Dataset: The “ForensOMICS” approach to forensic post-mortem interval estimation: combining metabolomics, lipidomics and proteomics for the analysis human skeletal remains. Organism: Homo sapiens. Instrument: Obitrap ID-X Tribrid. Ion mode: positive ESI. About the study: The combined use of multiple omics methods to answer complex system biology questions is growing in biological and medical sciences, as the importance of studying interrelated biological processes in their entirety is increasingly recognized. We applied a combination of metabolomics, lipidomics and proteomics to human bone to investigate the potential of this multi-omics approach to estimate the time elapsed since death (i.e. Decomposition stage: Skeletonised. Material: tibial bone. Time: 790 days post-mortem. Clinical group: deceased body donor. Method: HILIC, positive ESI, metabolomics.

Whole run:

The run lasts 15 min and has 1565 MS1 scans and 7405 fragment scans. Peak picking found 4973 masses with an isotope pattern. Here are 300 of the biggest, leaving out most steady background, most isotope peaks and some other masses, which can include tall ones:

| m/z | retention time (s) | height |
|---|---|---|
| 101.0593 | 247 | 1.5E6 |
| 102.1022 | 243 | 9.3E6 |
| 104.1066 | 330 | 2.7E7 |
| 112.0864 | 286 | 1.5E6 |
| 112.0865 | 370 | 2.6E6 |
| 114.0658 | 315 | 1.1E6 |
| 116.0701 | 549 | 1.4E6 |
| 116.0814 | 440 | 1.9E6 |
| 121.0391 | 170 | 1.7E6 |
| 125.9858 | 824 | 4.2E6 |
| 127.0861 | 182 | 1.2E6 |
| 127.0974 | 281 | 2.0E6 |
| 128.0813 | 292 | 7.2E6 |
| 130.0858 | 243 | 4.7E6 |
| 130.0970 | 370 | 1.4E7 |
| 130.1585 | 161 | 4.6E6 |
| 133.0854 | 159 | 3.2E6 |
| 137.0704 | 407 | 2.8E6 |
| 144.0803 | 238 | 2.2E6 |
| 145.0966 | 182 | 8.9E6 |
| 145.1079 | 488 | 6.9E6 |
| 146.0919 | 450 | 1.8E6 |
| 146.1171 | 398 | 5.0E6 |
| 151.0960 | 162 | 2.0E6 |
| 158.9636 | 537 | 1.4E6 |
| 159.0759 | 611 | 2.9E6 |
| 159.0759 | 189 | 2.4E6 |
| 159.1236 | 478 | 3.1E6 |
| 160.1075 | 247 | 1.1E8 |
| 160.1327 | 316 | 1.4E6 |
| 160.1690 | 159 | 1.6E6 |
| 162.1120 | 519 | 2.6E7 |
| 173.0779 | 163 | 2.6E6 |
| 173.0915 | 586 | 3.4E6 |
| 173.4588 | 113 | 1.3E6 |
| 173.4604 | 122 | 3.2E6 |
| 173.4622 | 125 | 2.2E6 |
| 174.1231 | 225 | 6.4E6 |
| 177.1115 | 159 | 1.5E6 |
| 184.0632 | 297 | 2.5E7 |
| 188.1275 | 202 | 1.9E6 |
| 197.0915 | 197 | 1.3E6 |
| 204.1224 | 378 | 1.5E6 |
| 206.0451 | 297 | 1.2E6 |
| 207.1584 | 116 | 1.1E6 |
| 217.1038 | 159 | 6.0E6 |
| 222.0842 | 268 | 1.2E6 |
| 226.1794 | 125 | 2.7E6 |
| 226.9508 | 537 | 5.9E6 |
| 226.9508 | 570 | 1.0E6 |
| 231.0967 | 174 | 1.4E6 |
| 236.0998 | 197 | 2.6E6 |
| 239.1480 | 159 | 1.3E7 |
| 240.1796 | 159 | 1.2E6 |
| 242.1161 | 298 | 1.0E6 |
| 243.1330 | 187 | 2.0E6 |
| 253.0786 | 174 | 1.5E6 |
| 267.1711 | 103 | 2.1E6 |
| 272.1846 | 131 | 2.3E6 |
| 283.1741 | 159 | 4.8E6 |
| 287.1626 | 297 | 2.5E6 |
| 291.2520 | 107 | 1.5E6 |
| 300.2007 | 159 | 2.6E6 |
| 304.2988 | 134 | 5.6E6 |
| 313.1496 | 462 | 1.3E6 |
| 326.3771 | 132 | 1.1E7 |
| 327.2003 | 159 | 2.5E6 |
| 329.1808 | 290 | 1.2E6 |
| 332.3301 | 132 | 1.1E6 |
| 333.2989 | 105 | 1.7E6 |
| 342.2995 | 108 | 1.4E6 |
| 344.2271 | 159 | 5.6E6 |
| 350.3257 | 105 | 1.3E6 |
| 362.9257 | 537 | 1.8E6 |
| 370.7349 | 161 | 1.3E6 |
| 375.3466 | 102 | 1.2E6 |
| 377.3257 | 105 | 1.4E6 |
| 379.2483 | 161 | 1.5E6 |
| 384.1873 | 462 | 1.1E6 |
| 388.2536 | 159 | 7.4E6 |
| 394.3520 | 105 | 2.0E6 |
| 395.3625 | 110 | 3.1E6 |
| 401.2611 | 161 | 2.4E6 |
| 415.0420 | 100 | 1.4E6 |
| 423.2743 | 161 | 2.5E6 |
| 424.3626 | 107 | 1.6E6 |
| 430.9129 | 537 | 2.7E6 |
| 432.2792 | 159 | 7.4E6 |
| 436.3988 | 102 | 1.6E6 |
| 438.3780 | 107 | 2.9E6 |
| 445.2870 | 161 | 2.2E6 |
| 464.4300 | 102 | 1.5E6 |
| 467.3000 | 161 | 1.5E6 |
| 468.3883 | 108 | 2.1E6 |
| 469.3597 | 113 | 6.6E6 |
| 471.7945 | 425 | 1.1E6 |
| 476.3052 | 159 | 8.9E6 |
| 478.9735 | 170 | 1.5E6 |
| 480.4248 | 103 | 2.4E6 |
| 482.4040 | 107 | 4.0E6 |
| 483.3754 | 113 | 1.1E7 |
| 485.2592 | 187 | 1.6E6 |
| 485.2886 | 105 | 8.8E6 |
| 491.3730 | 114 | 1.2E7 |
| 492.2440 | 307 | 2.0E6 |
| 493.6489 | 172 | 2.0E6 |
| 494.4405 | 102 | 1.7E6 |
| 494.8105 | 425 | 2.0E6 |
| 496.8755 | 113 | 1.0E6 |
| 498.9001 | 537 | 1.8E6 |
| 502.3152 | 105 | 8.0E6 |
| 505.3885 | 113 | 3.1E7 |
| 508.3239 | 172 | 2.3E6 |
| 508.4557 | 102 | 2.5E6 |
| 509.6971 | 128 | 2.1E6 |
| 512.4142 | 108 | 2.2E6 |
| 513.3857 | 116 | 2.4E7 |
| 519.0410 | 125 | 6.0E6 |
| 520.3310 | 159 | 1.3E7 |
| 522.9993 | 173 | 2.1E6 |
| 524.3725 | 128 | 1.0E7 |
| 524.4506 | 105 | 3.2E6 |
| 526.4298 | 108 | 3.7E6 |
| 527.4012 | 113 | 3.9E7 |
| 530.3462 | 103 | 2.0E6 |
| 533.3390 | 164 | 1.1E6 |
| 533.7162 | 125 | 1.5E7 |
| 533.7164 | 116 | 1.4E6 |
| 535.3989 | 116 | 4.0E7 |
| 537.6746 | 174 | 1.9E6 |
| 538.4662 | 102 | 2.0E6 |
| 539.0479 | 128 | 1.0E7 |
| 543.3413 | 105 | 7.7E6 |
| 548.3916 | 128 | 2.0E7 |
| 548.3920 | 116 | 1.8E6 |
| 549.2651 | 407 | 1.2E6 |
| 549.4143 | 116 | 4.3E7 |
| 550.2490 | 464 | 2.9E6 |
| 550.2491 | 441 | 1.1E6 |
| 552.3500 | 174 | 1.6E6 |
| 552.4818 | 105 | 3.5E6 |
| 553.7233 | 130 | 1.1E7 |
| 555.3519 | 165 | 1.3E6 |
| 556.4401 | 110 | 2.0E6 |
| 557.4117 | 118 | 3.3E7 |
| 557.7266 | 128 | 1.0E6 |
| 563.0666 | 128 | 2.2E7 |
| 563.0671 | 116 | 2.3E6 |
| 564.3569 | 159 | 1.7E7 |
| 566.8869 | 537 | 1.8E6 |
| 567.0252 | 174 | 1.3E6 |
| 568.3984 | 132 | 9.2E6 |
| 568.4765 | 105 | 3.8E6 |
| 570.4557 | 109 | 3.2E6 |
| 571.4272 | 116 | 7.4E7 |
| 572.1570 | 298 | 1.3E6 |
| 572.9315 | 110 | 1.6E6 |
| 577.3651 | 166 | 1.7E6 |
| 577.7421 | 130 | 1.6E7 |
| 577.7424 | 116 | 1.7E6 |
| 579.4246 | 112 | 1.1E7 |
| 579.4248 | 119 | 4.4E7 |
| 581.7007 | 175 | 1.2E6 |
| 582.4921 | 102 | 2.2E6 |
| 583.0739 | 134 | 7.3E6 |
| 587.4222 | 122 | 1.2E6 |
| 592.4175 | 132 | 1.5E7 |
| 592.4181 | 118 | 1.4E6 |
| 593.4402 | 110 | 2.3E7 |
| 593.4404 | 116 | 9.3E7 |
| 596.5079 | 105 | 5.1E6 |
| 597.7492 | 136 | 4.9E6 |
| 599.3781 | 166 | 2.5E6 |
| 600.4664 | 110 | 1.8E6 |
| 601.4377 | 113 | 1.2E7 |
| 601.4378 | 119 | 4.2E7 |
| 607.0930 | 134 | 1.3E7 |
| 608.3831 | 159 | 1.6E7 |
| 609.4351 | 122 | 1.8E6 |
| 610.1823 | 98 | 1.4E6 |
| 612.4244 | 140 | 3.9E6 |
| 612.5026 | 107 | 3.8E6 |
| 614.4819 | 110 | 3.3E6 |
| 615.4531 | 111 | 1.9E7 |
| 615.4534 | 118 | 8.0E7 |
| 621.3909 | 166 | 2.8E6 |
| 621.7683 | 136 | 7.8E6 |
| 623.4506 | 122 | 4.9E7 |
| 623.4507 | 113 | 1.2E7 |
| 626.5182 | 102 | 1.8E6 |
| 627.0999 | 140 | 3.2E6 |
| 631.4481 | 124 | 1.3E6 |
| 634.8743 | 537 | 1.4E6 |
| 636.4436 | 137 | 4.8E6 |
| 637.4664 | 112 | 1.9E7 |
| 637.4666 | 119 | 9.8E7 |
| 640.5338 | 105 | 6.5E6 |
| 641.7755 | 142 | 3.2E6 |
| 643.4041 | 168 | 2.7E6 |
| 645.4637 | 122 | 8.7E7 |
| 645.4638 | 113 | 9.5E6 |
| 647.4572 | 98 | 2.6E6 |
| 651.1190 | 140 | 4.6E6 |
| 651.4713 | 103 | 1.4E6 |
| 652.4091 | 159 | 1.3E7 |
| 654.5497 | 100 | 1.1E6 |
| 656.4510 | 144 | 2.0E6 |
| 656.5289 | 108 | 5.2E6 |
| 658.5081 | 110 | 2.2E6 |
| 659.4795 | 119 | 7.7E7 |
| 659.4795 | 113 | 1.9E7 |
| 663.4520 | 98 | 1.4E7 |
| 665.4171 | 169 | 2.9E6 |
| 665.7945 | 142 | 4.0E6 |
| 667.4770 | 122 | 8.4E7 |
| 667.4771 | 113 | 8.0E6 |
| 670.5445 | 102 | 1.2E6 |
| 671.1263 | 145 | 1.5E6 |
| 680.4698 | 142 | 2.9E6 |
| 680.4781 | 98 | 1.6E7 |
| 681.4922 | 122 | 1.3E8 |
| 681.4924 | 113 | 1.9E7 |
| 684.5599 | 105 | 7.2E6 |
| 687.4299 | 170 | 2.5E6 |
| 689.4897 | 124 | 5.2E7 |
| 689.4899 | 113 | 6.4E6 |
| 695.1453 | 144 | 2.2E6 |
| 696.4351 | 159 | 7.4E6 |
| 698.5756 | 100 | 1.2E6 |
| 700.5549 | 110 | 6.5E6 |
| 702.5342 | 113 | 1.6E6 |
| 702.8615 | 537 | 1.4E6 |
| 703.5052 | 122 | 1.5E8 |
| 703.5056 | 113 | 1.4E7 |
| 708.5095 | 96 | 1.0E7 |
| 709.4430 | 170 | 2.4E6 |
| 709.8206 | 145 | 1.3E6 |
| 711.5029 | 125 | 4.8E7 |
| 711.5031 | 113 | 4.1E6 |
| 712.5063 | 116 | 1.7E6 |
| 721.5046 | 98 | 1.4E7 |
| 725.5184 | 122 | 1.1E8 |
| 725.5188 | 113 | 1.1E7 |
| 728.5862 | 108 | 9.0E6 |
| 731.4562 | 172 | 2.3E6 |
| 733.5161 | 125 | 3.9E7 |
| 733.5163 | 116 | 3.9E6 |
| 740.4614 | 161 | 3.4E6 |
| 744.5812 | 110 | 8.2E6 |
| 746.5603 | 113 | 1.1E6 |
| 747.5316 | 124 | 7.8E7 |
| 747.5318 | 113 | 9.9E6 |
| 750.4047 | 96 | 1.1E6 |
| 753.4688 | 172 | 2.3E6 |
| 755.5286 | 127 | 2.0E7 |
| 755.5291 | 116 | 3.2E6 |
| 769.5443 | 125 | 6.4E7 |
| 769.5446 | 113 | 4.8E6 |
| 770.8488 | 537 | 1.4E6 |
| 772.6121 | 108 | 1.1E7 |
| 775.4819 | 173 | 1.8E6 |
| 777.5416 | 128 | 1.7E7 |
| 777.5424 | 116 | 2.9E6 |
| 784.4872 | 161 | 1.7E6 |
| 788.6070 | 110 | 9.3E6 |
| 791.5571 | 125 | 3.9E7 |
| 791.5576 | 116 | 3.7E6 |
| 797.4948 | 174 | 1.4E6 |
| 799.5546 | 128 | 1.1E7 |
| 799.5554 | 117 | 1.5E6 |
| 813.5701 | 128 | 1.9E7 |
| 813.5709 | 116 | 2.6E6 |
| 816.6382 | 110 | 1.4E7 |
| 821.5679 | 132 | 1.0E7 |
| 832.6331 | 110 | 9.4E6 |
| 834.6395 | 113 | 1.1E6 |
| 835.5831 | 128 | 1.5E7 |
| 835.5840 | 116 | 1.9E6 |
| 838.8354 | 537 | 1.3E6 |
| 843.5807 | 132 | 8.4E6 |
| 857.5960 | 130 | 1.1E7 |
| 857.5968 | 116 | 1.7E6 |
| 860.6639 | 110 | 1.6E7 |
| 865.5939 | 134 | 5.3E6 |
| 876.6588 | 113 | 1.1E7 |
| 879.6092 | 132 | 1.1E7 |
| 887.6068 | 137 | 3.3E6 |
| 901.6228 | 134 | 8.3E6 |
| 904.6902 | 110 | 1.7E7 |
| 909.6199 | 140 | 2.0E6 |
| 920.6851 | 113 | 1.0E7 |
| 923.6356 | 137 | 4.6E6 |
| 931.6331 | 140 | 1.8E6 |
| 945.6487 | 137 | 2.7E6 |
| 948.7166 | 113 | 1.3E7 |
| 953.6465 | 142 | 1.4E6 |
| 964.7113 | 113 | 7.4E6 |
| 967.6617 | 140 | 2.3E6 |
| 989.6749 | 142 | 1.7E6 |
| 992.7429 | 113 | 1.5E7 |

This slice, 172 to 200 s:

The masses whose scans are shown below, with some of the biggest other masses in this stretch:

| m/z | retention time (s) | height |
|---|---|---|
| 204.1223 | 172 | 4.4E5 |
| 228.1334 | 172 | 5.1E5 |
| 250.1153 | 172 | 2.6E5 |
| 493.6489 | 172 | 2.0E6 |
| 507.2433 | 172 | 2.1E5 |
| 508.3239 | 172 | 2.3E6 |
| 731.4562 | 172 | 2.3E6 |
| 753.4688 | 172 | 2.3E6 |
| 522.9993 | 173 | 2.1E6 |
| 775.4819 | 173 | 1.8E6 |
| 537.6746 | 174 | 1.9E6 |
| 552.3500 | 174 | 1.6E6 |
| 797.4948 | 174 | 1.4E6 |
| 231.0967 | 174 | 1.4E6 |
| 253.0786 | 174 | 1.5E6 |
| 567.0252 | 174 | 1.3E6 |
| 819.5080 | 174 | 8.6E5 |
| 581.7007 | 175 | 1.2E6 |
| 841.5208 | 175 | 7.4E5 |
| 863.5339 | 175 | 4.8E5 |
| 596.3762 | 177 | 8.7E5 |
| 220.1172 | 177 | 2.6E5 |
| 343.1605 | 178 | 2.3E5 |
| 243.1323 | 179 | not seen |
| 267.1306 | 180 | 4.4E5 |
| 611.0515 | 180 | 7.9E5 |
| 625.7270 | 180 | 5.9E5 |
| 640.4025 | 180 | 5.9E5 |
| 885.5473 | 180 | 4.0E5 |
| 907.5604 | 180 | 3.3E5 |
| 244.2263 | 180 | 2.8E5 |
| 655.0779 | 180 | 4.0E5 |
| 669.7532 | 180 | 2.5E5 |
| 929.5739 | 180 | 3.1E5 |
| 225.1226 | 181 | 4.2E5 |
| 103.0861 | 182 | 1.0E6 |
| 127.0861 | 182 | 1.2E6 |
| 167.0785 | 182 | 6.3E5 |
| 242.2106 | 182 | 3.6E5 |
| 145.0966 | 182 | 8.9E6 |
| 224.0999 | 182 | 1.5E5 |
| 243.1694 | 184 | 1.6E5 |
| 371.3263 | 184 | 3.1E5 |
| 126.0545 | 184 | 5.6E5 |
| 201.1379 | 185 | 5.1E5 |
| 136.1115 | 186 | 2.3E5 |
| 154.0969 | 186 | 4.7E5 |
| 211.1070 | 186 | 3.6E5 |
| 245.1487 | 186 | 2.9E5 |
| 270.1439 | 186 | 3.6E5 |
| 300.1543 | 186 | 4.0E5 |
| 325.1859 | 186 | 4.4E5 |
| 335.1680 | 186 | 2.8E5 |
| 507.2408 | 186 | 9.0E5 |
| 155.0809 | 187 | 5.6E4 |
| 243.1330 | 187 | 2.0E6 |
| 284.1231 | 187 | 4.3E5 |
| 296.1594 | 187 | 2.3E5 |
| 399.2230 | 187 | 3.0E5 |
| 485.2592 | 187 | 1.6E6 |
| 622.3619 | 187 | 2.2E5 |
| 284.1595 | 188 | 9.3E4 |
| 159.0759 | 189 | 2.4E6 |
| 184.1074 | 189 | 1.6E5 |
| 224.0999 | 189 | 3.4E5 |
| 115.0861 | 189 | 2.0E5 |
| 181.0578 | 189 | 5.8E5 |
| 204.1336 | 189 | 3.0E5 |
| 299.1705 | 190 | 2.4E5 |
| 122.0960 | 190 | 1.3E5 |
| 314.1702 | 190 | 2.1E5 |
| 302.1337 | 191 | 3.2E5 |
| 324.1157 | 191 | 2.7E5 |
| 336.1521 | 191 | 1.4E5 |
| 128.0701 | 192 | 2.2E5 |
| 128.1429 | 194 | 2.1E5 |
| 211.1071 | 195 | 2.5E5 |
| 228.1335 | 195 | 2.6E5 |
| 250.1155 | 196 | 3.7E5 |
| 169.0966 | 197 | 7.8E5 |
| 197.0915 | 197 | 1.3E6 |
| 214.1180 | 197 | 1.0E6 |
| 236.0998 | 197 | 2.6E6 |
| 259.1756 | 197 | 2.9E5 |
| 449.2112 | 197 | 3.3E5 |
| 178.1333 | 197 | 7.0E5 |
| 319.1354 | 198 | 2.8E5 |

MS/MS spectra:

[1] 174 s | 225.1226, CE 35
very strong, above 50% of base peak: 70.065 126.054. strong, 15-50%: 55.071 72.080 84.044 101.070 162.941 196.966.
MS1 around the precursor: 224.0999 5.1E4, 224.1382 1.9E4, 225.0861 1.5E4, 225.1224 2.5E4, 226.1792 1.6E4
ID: Composition C11H17N2O3+; not identified further. (p = 0.99).
Annotated peaks: 70.065 C4H8N+; 72.080 C4H10N+; 84.044 C4H6NO+; 101.070 C4H9N2O+; 126.054 C6H8NO2+ (loss of C5H9NO)

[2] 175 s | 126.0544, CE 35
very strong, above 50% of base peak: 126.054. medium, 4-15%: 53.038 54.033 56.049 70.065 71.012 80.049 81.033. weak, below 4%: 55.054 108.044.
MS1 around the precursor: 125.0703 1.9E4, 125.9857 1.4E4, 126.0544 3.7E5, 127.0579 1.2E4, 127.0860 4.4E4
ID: Composition C6H8NO2+; not identified further. (p = 1.00).
Annotated peaks: 53.038 C4H5+ (loss of C2H3NO2); 54.033 C3H4N+ (loss of C3H4O2); 55.054 C4H7+ (loss of C2HNO2); 56.049 C3H6N+ (loss of C3H2O2); 70.065 C4H8N+ (loss of C2O2); 71.012 C3H3O2+ (loss of C3H5N); 80.049 C5H6N+ (loss of CH2O2); 81.033 C5H5O+ (loss of CH3NO); 108.044 C6H6NO+ (loss of H2O); 126.054 precursor

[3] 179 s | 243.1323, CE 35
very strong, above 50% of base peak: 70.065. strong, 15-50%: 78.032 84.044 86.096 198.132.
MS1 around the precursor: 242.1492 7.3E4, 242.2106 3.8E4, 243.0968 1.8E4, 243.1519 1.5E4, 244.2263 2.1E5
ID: Tentative composition C11H19N2O4+. A better scan would help confirm this. (p = 0.54).
Annotated peaks: 70.065 C4H8N+; 84.044 C4H6NO+; 86.096 C5H12N+

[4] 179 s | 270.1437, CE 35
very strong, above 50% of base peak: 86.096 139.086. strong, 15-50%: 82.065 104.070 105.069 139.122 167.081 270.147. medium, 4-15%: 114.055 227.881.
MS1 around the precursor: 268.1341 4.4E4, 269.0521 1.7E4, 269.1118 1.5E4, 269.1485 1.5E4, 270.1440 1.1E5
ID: Tentative composition C12H20N3O4+. (p = 0.83).
Annotated peaks: 82.065 C5H8N+; 86.096 C5H12N+; 104.070 C4H10NO2+; 105.069 C8H9+; 114.055 C5H8NO2+; 139.086 C7H11N2O+; 139.122 C8H15N2+; 167.081 C8H11N2O2+

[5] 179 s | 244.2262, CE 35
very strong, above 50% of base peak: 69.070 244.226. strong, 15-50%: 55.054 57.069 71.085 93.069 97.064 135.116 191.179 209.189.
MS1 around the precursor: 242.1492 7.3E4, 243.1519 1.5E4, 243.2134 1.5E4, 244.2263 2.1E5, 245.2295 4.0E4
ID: Composition C14H30NO2+; not identified further. (p = 1.00). Class: Fatty Acyls.
Annotated peaks: 55.054 C4H7+; 57.069 C4H9+; 69.070 C5H9+; 71.085 C5H11+; 93.069 C7H9+; 97.064 C6H9O+; 191.179 C14H23+ (loss of 2 H2O + NH3); 209.189 C14H25O+ (loss of H2O + NH3); 244.226 precursor

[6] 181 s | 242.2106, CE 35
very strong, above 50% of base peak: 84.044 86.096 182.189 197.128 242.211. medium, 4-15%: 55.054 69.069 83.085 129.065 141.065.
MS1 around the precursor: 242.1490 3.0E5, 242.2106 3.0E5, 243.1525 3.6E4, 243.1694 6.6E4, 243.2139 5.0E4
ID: Composition C14H28NO2+; not identified further. (p = 0.95).
Annotated peaks: 55.054 C4H7+; 69.069 C5H9+; 83.085 C6H11+; 84.044 C4H6NO+; 86.096 C5H12N+; 182.189 C12H24N+ (loss of C2H4O2); 242.211 precursor

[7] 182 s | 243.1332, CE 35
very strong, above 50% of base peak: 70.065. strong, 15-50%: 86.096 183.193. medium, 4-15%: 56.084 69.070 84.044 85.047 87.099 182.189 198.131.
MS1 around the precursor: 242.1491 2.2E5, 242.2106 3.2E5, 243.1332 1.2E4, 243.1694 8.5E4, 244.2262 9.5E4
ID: Tentative composition C11H19N2O4+. (p = 0.85) The spectrum may be mixed.
Annotated peaks: 69.070 C5H9+; 70.065 C4H8N+; 84.044 C4H6NO+; 86.096 C5H12N+

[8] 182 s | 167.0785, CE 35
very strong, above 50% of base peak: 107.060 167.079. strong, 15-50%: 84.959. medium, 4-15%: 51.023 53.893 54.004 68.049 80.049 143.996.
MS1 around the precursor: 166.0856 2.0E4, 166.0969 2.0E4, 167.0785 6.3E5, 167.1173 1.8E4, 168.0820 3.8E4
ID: C6H12N2NaO2+; most likely C6H12N2O2 as [M+Na]+. No structure assigned. (p = 0.91). Class: Carboxylic acids and derivatives. This ion alone may not settle the call.
Annotated peaks: 51.023 C4H3+; 68.049 C4H6N+ (loss of C2H6NNaO2); 80.049 C5H6N+; 107.060 C6H7N2+; 167.079 precursor

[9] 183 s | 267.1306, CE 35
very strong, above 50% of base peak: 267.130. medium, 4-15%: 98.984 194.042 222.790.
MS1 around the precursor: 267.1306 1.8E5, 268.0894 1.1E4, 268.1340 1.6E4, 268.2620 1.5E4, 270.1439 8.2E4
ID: Tentative composition C11H20N2NaO4+. (p = 0.61).
Annotated peaks: 194.042 C7H9NNaO4+ (loss of C4H11N); 267.130 precursor

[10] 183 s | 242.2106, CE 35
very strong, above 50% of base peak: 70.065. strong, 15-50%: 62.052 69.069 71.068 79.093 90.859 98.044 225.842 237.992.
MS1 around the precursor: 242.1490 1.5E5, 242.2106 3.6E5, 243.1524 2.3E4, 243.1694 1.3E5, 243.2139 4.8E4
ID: C14H28NO2+; most likely C14H27NO2 as [M+H]+. No structure assigned. Much of the strong signal is not assigned to this ion.

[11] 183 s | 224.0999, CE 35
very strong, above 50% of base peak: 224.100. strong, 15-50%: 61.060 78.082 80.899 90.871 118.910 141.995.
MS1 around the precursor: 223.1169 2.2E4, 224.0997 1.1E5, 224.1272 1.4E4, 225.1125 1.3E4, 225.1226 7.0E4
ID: Tentative composition C8H15N3NaO3+. This ion alone may not settle the call. Much of the strong signal is not assigned to this ion.

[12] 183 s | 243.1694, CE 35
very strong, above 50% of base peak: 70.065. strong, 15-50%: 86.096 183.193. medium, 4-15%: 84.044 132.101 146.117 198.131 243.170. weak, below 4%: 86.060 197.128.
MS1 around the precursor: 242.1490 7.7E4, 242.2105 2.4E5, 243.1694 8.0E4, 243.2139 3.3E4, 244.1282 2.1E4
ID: C12H23N2O3+; most likely C12H22N2O3 as [M+H]+. No structure assigned. (p = 0.94). Class: Carboxylic acids and derivatives.
Annotated peaks: 70.065 C4H8N+; 84.044 C4H6NO+; 86.096 C5H12N+; 132.101 C6H14NO2+; 146.117 C7H16NO2+ (loss of C5H7NO); 243.170 precursor

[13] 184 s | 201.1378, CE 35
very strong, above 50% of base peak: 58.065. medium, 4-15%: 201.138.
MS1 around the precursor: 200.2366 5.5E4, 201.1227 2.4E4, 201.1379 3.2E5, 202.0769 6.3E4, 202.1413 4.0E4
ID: Composition C13H17N2+; not identified further. (p = 0.99).
Annotated peaks: 58.065 C3H8N+; 201.138 precursor
Possible structures for C13H17N2 [M]+ (probability): 0.13 2,2-dimethyl-1,3,4,5-tetrahydropyrido[4,3-b]indol-2-ium, C[N+]1(C)CCc2[nH]c3ccccc3c2C1; 0.87 none of these

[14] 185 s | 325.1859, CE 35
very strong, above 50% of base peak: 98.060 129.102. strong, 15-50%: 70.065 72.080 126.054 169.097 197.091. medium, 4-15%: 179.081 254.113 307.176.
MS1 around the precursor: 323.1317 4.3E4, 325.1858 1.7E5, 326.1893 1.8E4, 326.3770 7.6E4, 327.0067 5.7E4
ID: C15H25N4O4+; most likely C15H24N4O4 as [M+H]+. No structure assigned. (p = 0.94). Class: Carboxylic acids and derivatives.
Annotated peaks: 70.065 C4H8N+; 72.080 C4H10N+; 98.060 C5H8NO+; 126.054 C6H8NO2+; 129.102 C6H13N2O+; 169.097 C8H13N2O2+; 179.081 C9H11N2O2+; 197.091 C9H13N2O3+
Possible structures for C15H24N4O4 [M+H]+ (probability): 0.16 CC(NC(=O)C1CCCN1C=O)C(=O)NCC(=O)N1CCCC1 (in silico); 0.84 none of these

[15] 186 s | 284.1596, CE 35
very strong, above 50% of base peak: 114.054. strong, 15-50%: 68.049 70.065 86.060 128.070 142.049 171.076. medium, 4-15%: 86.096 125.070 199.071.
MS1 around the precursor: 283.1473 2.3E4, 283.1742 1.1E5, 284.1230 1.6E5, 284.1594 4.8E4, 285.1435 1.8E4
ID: Composition C13H22N3O4+; not identified further. This ion alone may not settle the call. (p = 0.95).
Annotated peaks: 68.049 C4H6N+; 70.065 C4H8N+; 86.060 C4H8NO+; 86.096 C5H12N+; 114.054 C5H8NO2+; 125.070 C6H9N2O+; 128.070 C6H10NO2+; 142.049 C6H8NO3+; 171.076 C7H11N2O3+; 199.071 C8H11N2O4+ (loss of C5H11N)

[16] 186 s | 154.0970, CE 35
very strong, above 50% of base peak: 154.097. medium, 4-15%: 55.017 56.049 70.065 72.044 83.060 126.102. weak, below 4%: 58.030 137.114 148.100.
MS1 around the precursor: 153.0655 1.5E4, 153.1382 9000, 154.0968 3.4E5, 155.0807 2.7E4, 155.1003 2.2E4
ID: Composition C7H12N3O+; not identified further. (p = 1.00).
Annotated peaks: 55.017 C3H3O+ (loss of C4H9N3); 56.049 C3H6N+ (loss of C4H6N2O); 70.065 C4H8N+ (loss of C3H4N2O); 72.044 C3H6NO+ (loss of C4H6N2); 83.060 C4H7N2+ (loss of C3H5NO); 126.102 C6H12N3+ (loss of CO); 154.097 precursor

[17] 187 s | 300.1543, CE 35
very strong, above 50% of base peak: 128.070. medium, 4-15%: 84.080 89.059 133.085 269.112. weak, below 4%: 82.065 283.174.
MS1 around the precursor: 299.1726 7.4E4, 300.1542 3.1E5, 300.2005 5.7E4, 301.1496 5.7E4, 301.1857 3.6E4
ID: C13H22N3O5+; most likely C13H21N3O5 as [M+H]+. No structure assigned. (p = 1.00). Class: Carboxylic acids and derivatives.
Annotated peaks: 84.080 C5H10N+; 89.059 C4H9O2+; 128.070 C6H10NO2+; 133.085 C6H13O3+; 269.112 C12H17N2O5+ (loss of CH5N)

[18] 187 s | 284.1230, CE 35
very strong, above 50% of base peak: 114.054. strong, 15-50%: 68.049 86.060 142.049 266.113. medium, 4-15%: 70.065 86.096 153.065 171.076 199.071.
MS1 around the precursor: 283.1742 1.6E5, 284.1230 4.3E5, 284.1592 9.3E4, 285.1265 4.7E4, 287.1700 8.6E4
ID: Composition C12H18N3O5+; not identified further. (p = 1.00). Class: Carboxylic acids and derivatives.
Annotated peaks: 68.049 C4H6N+; 70.065 C4H8N+; 86.060 C4H8NO+; 86.096 C5H12N+; 114.054 C5H8NO2+; 142.049 C6H8NO3+; 153.065 C7H9N2O2+; 171.076 C7H11N2O3+; 199.071 C8H11N2O4+ (loss of C4H7NO); 266.113 C12H16N3O4+ (loss of H2O)

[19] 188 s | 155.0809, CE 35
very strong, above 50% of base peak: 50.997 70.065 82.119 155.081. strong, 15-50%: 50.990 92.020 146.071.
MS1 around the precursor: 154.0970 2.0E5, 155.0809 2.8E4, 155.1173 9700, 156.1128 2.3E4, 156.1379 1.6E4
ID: C7H11N2O2+; most likely C7H10N2O2 as [M+H]+. No structure assigned. Much of the strong signal is not assigned to this ion.

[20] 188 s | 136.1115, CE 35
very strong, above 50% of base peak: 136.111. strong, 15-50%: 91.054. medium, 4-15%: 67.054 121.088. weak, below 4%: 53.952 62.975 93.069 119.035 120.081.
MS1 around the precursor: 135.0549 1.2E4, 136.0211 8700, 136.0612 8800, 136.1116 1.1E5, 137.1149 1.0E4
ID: Composition C9H14N+; not identified further. (p = 1.00).
Annotated peaks: 67.054 C5H7+ (loss of C4H7N); 91.054 C7H7+ (loss of C2H7N); 93.069 C7H9+ (loss of C2H5N); 120.081 C8H10N+ (loss of CH4); 121.088 C8H11N+•; 136.111 precursor

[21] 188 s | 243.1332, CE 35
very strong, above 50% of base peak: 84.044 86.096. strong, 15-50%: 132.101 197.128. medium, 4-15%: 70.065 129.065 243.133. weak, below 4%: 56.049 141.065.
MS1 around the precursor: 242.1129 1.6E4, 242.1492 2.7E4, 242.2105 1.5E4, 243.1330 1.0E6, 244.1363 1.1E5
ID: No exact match. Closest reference: Pyroglutamylvaline, CC(C)C(NC(=O)C1CCC(=O)N1)C(=O)O ([M+H]+ 229.1183), shifted by +14.0157 (+CH2). Likely C11H18N2O4, observed as [M+H]+. Likely change: one more CH2 (methylated form or homolog). The scaffold is a hypothesis.
Annotated peaks: 56.049 C3H6N+; 70.065 C4H8N+; 84.044 C4H6NO+; 86.096 C5H12N+; 129.065 C5H9N2O2+; 132.101 C6H14NO2+; 197.128 C10H17N2O2+ (loss of CH2O2); 243.133 precursor

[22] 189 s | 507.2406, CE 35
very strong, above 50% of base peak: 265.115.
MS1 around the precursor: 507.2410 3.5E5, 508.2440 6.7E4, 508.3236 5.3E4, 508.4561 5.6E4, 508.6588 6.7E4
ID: Comes out with scan 21, and together they fit one molecule, C11H18N2O4, as [M+H]+ there and [2M+Na]+ here. That would make the ion C22H36N4NaO8+.
Annotated peaks: 265.115 C11H18N2NaO4+

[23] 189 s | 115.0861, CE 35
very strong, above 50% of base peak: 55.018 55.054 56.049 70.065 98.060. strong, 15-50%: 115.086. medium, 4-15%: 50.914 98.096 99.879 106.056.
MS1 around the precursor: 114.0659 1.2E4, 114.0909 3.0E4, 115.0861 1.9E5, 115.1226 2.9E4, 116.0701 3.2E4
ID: C5H11N2O+; most likely C5H10N2O as [M+H]+. No structure assigned. (p = 0.96).
Annotated peaks: 55.018 C3H3O+ (loss of C2H8N2); 55.054 C4H7+ (loss of CH4N2O); 56.049 C3H6N+ (loss of C2H5NO); 70.065 C4H8N+ (loss of CH3NO); 98.060 C5H8NO+ (loss of NH3); 115.086 precursor
Possible structures for C5H10N2O [M+H]+ (probability): 0.06 6-aminopiperidin-2-one, NC1CCCC(=O)N1; 0.04 5-(aminomethyl)pyrrolidin-2-one, NCC1CCC(=O)N1; 0.04 5-aminopiperidin-2-one, NC1CCC(=O)NC1; 0.86 none of these

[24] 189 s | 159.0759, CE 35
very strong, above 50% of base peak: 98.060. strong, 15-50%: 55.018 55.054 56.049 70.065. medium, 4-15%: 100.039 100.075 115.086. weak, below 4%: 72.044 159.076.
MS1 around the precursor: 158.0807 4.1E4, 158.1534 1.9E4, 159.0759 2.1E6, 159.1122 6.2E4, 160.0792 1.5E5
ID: Composition C6H11N2O3+; not identified further. (p = 0.99).
Annotated peaks: 55.018 C3H3O+; 55.054 C4H7+; 56.049 C3H6N+; 70.065 C4H8N+ (loss of C2H3NO3); 98.060 C5H8NO+ (loss of CH3NO2); 100.039 C4H6NO2+ (loss of C2H5NO); 100.075 C5H10NO+ (loss of CHNO2); 115.086 C5H11N2O+ (loss of CO2); 159.076 precursor

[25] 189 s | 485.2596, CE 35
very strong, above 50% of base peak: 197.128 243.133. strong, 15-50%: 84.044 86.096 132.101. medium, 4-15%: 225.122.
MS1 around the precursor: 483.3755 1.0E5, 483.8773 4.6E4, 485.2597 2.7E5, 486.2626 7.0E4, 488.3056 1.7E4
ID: Elutes with scan 21, and together they fit one molecule, C11H18N2O4, as [M+H]+ there and [2M+H]+ here. The ion is then C22H37N4O8+.
Annotated peaks: 84.044 C4H6NO+; 86.096 C5H12N+; 132.101 C6H14NO2+; 197.128 C10H17N2O2+; 225.122 C11H17N2O3+; 243.133 C11H19N2O4+

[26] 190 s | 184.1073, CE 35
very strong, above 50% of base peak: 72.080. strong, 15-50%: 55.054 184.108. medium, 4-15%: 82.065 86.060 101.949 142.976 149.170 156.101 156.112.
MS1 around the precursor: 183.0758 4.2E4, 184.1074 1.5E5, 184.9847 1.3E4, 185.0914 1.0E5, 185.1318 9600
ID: Composition C8H14N3O2+; not identified further. (p = 1.00).
Annotated peaks: 55.054 C4H7+; 72.080 C4H10N+; 82.065 C5H8N+; 86.060 C4H8NO+ (loss of C4H6N2O); 156.112 C7H14N3O+ (loss of CO); 184.108 precursor

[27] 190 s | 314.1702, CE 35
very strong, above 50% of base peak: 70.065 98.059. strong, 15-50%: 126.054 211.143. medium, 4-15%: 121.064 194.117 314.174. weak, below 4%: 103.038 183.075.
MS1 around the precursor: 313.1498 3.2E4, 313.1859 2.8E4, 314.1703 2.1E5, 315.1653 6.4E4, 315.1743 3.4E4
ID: C14H24N3O5+; most likely C14H23N3O5 as [M+H]+. No structure assigned. (p = 0.98).
Annotated peaks: 70.065 C4H8N+; 98.059 C5H8NO+; 121.064 C8H9O+; 126.054 C6H8NO2+; 194.117 C11H16NO2+; 211.143 C11H19N2O2+
Possible structures for C14H23N3O5 [M+H]+ (probability): 0.08 CC(C)CC(NC(=O)C1CCCN1C=O)C(=O)NCC(=O)O (in silico); 0.08 CCC(C)C(NC(=O)C1CCCN1C=O)C(=O)NCC(=O)O (in silico); 0.84 none of these

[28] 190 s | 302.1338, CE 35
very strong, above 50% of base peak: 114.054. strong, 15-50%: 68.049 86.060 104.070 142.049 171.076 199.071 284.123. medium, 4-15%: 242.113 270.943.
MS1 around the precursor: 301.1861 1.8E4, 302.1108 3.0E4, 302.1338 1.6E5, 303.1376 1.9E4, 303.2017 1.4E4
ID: C12H20N3O6+; most likely C12H19N3O6 as [M+H]+. No structure assigned. (p = 0.77). Class: Carboxylic acids and derivatives.
Annotated peaks: 68.049 C4H6N+; 86.060 C4H8NO+; 104.070 C4H10NO2+; 114.054 C5H8NO2+; 142.049 C6H8NO3+; 171.076 C7H11N2O3+; 199.071 C8H11N2O4+; 242.113 C10H16N3O4+ (loss of C2H4O2); 284.123 C12H18N3O5+ (loss of H2O)

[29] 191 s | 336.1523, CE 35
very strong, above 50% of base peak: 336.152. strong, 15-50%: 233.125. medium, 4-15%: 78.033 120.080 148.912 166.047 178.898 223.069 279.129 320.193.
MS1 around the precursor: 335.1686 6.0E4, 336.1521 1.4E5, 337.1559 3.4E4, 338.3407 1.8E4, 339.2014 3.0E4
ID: Elutes with scan 27, and the two masses fit one molecule, C14H23N3O5, as [M+H]+ there and [M+Na]+ here. That would make the ion C14H23N3NaO5+.
Annotated peaks: 78.033 C5H4N+; 120.080 C8H10N+; 166.047 C6H9NNaO3+; 223.069 C8H12N2NaO4+; 233.125 C11H18N2NaO2+; 279.129 C12H20N2NaO4+ (loss of C2H3NO); 336.152 precursor

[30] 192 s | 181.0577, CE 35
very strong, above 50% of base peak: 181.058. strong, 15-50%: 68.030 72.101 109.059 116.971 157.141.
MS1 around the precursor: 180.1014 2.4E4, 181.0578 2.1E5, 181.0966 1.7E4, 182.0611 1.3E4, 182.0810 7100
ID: Composition C6H10N2NaO3+; not identified further. This ion alone may not settle the call.

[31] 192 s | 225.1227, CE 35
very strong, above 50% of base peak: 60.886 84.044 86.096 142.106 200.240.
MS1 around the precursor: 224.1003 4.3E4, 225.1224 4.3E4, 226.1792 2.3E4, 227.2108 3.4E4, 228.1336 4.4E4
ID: Tentative composition C11H17N2O3+. (p = 0.87).
Annotated peaks: 84.044 C4H6NO+; 86.096 C5H12N+
Possible structures for C11H18N2O4 [M+H-H2O]+ (probability): 0.15 Pyroglutamylleucine, CC(C)CC(NC(=O)C1CCC(=O)N1)C(=O)O; 0.85 none of these

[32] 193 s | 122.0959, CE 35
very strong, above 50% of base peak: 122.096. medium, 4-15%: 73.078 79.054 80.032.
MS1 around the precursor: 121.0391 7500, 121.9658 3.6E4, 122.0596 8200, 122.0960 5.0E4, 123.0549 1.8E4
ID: Composition C8H12N+; not identified further.

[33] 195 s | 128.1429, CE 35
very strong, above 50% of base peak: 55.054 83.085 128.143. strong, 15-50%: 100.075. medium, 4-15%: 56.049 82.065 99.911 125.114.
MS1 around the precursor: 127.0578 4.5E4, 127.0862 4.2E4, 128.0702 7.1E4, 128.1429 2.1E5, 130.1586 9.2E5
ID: Composition C8H18N+; not identified further. (p = 1.00). Class: Organonitrogen compounds.
Annotated peaks: 55.054 C4H7+ (loss of C4H11N); 56.049 C3H6N+ (loss of C5H12); 83.085 C6H11+ (loss of C2H7N); 128.143 precursor

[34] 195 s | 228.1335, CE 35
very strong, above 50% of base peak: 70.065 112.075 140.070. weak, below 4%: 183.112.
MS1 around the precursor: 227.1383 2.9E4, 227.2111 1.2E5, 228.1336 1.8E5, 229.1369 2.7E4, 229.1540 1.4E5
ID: C10H18N3O3+; most likely C10H17N3O3 as [M+H]+. No structure assigned. (p = 0.98). Class: Carboxylic acids and derivatives.
Annotated peaks: 70.065 C4H8N+; 112.075 C6H10NO+; 140.070 C7H10NO2+ (loss of C3H8N2O)
Possible structures for C10H17N3O3 [M+H]+ (probability): 0.16 CC(=O)N1CCCC1C(=O)NC(C)C(N)=O (in silico); 0.84 none of these

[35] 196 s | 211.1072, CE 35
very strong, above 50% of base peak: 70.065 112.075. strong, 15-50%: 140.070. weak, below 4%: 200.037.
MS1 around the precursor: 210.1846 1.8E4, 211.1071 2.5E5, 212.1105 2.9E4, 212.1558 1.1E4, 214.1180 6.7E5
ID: Composition C10H15N2O3+; not identified further. (p = 0.99). Class: Carboxylic acids and derivatives.
Annotated peaks: 70.065 C4H8N+; 112.075 C6H10NO+ (loss of C4H5NO2); 140.070 C7H10NO2+ (loss of C3H5NO)
Possible structures for C10H16N2O4 [M+H-H2O]+ (probability): 0.15 CC(=O)N1CCCC1C(=O)NC(C)C(=O)O (in silico); 0.85 none of these

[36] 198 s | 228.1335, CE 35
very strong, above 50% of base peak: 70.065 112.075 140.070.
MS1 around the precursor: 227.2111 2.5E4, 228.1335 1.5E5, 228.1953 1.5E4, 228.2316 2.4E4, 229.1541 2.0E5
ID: C10H18N3O3+; most likely C10H17N3O3 as [M+H]+. No structure assigned. (p = 0.98). Class: Carboxylic acids and derivatives.
Annotated peaks: 70.065 C4H8N+; 112.075 C6H10NO+; 140.070 C7H10NO2+ (loss of C3H8N2O)
Possible structures for C10H17N3O3 [M+H]+ (probability): 0.16 CC(=O)N1CCCC1C(=O)NC(C)C(N)=O (in silico); 0.84 none of these

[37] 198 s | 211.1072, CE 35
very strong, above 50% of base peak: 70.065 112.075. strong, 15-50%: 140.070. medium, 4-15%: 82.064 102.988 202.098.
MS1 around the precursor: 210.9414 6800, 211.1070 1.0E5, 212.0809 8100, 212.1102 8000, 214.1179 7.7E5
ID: Composition C10H15N2O3+; not identified further. (p = 0.99). Class: Carboxylic acids and derivatives.
Annotated peaks: 70.065 C4H8N+; 82.064 C5H8N+; 112.075 C6H10NO+ (loss of C4H5NO2); 140.070 C7H10NO2+ (loss of C3H5NO)
Possible structures for C10H16N2O4 [M+H-H2O]+ (probability): 0.15 CC(=O)N1CCCC1C(=O)NC(C)C(=O)O (in silico); 0.85 none of these

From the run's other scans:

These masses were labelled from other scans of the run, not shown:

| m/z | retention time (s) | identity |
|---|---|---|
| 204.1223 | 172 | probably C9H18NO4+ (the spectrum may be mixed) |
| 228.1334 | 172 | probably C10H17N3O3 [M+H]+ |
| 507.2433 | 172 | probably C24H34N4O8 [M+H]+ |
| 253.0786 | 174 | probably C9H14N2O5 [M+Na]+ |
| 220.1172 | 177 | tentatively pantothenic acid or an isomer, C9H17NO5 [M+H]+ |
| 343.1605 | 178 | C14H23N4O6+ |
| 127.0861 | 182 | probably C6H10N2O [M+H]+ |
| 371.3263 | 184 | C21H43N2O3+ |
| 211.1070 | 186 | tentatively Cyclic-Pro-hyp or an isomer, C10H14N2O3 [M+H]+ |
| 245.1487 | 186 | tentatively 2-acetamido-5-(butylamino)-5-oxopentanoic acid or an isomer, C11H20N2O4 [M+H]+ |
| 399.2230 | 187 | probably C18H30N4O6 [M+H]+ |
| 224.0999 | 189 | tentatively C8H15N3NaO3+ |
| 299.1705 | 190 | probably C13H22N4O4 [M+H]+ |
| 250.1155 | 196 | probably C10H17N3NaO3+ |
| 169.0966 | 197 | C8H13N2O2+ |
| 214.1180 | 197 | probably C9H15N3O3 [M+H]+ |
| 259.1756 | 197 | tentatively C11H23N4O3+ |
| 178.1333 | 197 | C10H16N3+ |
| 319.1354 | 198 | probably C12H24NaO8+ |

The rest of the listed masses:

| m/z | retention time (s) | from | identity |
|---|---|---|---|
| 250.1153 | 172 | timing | probably [M+Na]+ of the molecule that gives 228.1334 (C10H17N3O3) |
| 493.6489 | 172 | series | likely an ethoxylated polymer, in a series 44.026 Da apart in neutral mass |
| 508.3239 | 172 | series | likely an ethoxylated polymer, in a series 44.026 Da apart in neutral mass |
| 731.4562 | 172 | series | likely an ethoxylated polymer, in a series 44.026 Da apart in neutral mass |
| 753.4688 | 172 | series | likely an ethoxylated polymer, in a series 44.026 Da apart in neutral mass |
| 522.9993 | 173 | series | likely an ethoxylated polymer, in a series 44.026 Da apart in neutral mass |
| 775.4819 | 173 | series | likely an ethoxylated polymer, in a series 44.026 Da apart in neutral mass |
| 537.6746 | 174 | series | likely an ethoxylated polymer, in a series 44.026 Da apart in neutral mass |
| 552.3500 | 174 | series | likely an ethoxylated polymer, in a series 44.026 Da apart in neutral mass |
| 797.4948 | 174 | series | likely an ethoxylated polymer, in a series 44.026 Da apart in neutral mass |
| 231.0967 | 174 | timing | probably [M+H]+ of the molecule that gives 253.0786 (C9H14N2O5) |
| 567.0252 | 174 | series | likely an ethoxylated polymer, in a series 44.026 Da apart in neutral mass |
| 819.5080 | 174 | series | likely an ethoxylated polymer, in a series 44.026 Da apart in neutral mass |
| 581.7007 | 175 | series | likely an ethoxylated polymer, in a series 44.026 Da apart in neutral mass |
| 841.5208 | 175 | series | likely an ethoxylated polymer, in a series 44.026 Da apart in neutral mass |
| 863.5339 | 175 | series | likely an ethoxylated polymer, in a series 44.026 Da apart in neutral mass |
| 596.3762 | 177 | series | likely an ethoxylated polymer, in a series 44.026 Da apart in neutral mass |
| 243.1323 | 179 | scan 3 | tentatively C11H19N2O4+ (not in the survey scan, so doubtful) |
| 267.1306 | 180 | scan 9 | tentatively C11H20N2NaO4+ |
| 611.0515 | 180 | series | likely an ethoxylated polymer, in a series 44.026 Da apart in neutral mass |
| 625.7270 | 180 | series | likely an ethoxylated polymer, in a series 44.026 Da apart in neutral mass |
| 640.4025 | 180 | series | likely an ethoxylated polymer, in a series 44.026 Da apart in neutral mass |
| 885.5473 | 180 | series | likely an ethoxylated polymer, in a series 44.026 Da apart in neutral mass |
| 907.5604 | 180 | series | likely an ethoxylated polymer, in a series 44.026 Da apart in neutral mass |
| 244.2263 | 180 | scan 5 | C14H30NO2+ |
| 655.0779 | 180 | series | likely an ethoxylated polymer, in a series 44.026 Da apart in neutral mass |
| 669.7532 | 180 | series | likely an ethoxylated polymer, in a series 44.026 Da apart in neutral mass |
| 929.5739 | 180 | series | likely an ethoxylated polymer, in a series 44.026 Da apart in neutral mass |
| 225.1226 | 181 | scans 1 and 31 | C11H17N2O3+ |
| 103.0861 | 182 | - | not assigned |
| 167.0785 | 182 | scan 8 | probably C6H12N2O2 [M+Na]+ |
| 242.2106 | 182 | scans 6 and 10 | probably C14H27NO2 [M+H]+ (the spectrum may be mixed) |
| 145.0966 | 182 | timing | probably [M+H]+ of the molecule that gives 167.0785 (C6H12N2O2) |
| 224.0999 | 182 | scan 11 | tentatively C8H15N3NaO3+ (the spectrum may be mixed) |
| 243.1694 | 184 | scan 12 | probably C12H22N2O3 [M+H]+ |
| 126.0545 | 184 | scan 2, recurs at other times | C6H8NO2+ (perhaps background, or a peak's tail) |
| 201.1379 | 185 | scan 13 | C13H17N2+ |
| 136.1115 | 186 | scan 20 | C9H14N+ |
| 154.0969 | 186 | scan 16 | C7H12N3O+ |
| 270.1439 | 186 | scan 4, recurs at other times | tentatively C12H20N3O4+ (perhaps background, or a peak's tail) |
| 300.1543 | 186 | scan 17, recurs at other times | probably C13H21N3O5 [M+H]+ (perhaps background, or a peak's tail) |
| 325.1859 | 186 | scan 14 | probably C15H24N4O4 [M+H]+ |
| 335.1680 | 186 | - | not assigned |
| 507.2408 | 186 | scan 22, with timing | probably [2M+Na]+ of the molecule that gives 243.1330 (C11H18N2O4) |
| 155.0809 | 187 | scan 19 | probably C7H10N2O2 [M+H]+ (the spectrum may be mixed) |
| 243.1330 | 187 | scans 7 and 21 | probably C11H18N2O4 [M+H]+ |
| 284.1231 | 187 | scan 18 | C12H18N3O5+ |
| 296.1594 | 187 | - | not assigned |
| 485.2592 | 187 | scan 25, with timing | probably [2M+H]+ of the molecule that gives 243.1330 (C11H18N2O4) |
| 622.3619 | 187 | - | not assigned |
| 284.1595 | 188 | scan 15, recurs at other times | probably C13H22N3O4+ (perhaps background, or a peak's tail) |
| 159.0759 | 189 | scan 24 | C6H11N2O3+ |
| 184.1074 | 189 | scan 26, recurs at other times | C8H14N3O2+ (perhaps background, or a peak's tail) |
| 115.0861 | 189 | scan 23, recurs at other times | probably C5H10N2O [M+H]+ (perhaps background, or a peak's tail) |
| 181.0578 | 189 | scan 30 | probably C6H10N2NaO3+ |
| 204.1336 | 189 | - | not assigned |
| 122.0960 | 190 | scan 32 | probably C8H12N+ |
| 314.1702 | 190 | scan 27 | probably C14H23N3O5 [M+H]+ |
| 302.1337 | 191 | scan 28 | probably C12H19N3O6 [M+H]+ |
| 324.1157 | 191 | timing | probably [M+Na]+ of the molecule that gives 302.1337 (C12H19N3O6) |
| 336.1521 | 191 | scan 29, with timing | probably [M+Na]+ of the molecule that gives 314.1702 (C14H23N3O5) |
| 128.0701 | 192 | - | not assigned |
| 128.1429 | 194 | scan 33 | C8H18N+ |
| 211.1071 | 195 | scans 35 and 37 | C10H15N2O3+ |
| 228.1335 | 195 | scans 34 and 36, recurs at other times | probably C10H17N3O3 [M+H]+ (perhaps background, or a peak's tail) |
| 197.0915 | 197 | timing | probably [M+H-NH3]+ of the molecule that gives 214.1180 (C9H15N3O3) |
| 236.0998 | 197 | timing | probably [M+Na]+ of the molecule that gives 214.1180 (C9H15N3O3) |
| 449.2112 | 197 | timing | probably [2M+Na]+ of the molecule that gives 214.1180 (C9H15N3O3) |

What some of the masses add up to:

- At 172 s, 2 masses probably come from one molecule, C10H17N3O3: 228.1334 [M+H]+ and 250.1153 [M+Na]+.
- At 174 s, 2 masses probably come from one molecule, C9H14N2O5: 253.0786 [M+Na]+ and 231.0967 [M+H]+.
- At 182 s, 2 masses probably come from one molecule, C6H12N2O2: 167.0785 [M+Na]+ and 145.0966 [M+H]+.
- At 187 s, 3 masses probably come from one molecule, C11H18N2O4: 243.1330 [M+H]+, 485.2592 [2M+H]+ and 507.2408 [2M+Na]+.
- At 190 s, 2 masses probably come from one molecule, C14H23N3O5: 314.1702 [M+H]+ and 336.1521 [M+Na]+.
- At 191 s, 2 masses probably come from one molecule, C12H19N3O6: 302.1337 [M+H]+ and 324.1157 [M+Na]+.
- At 197 s, 4 masses probably come from one molecule, C9H15N3O3: 214.1180 [M+H]+, 236.0998 [M+Na]+, 449.2112 [2M+Na]+ and 197.0915 [M+H-NH3]+.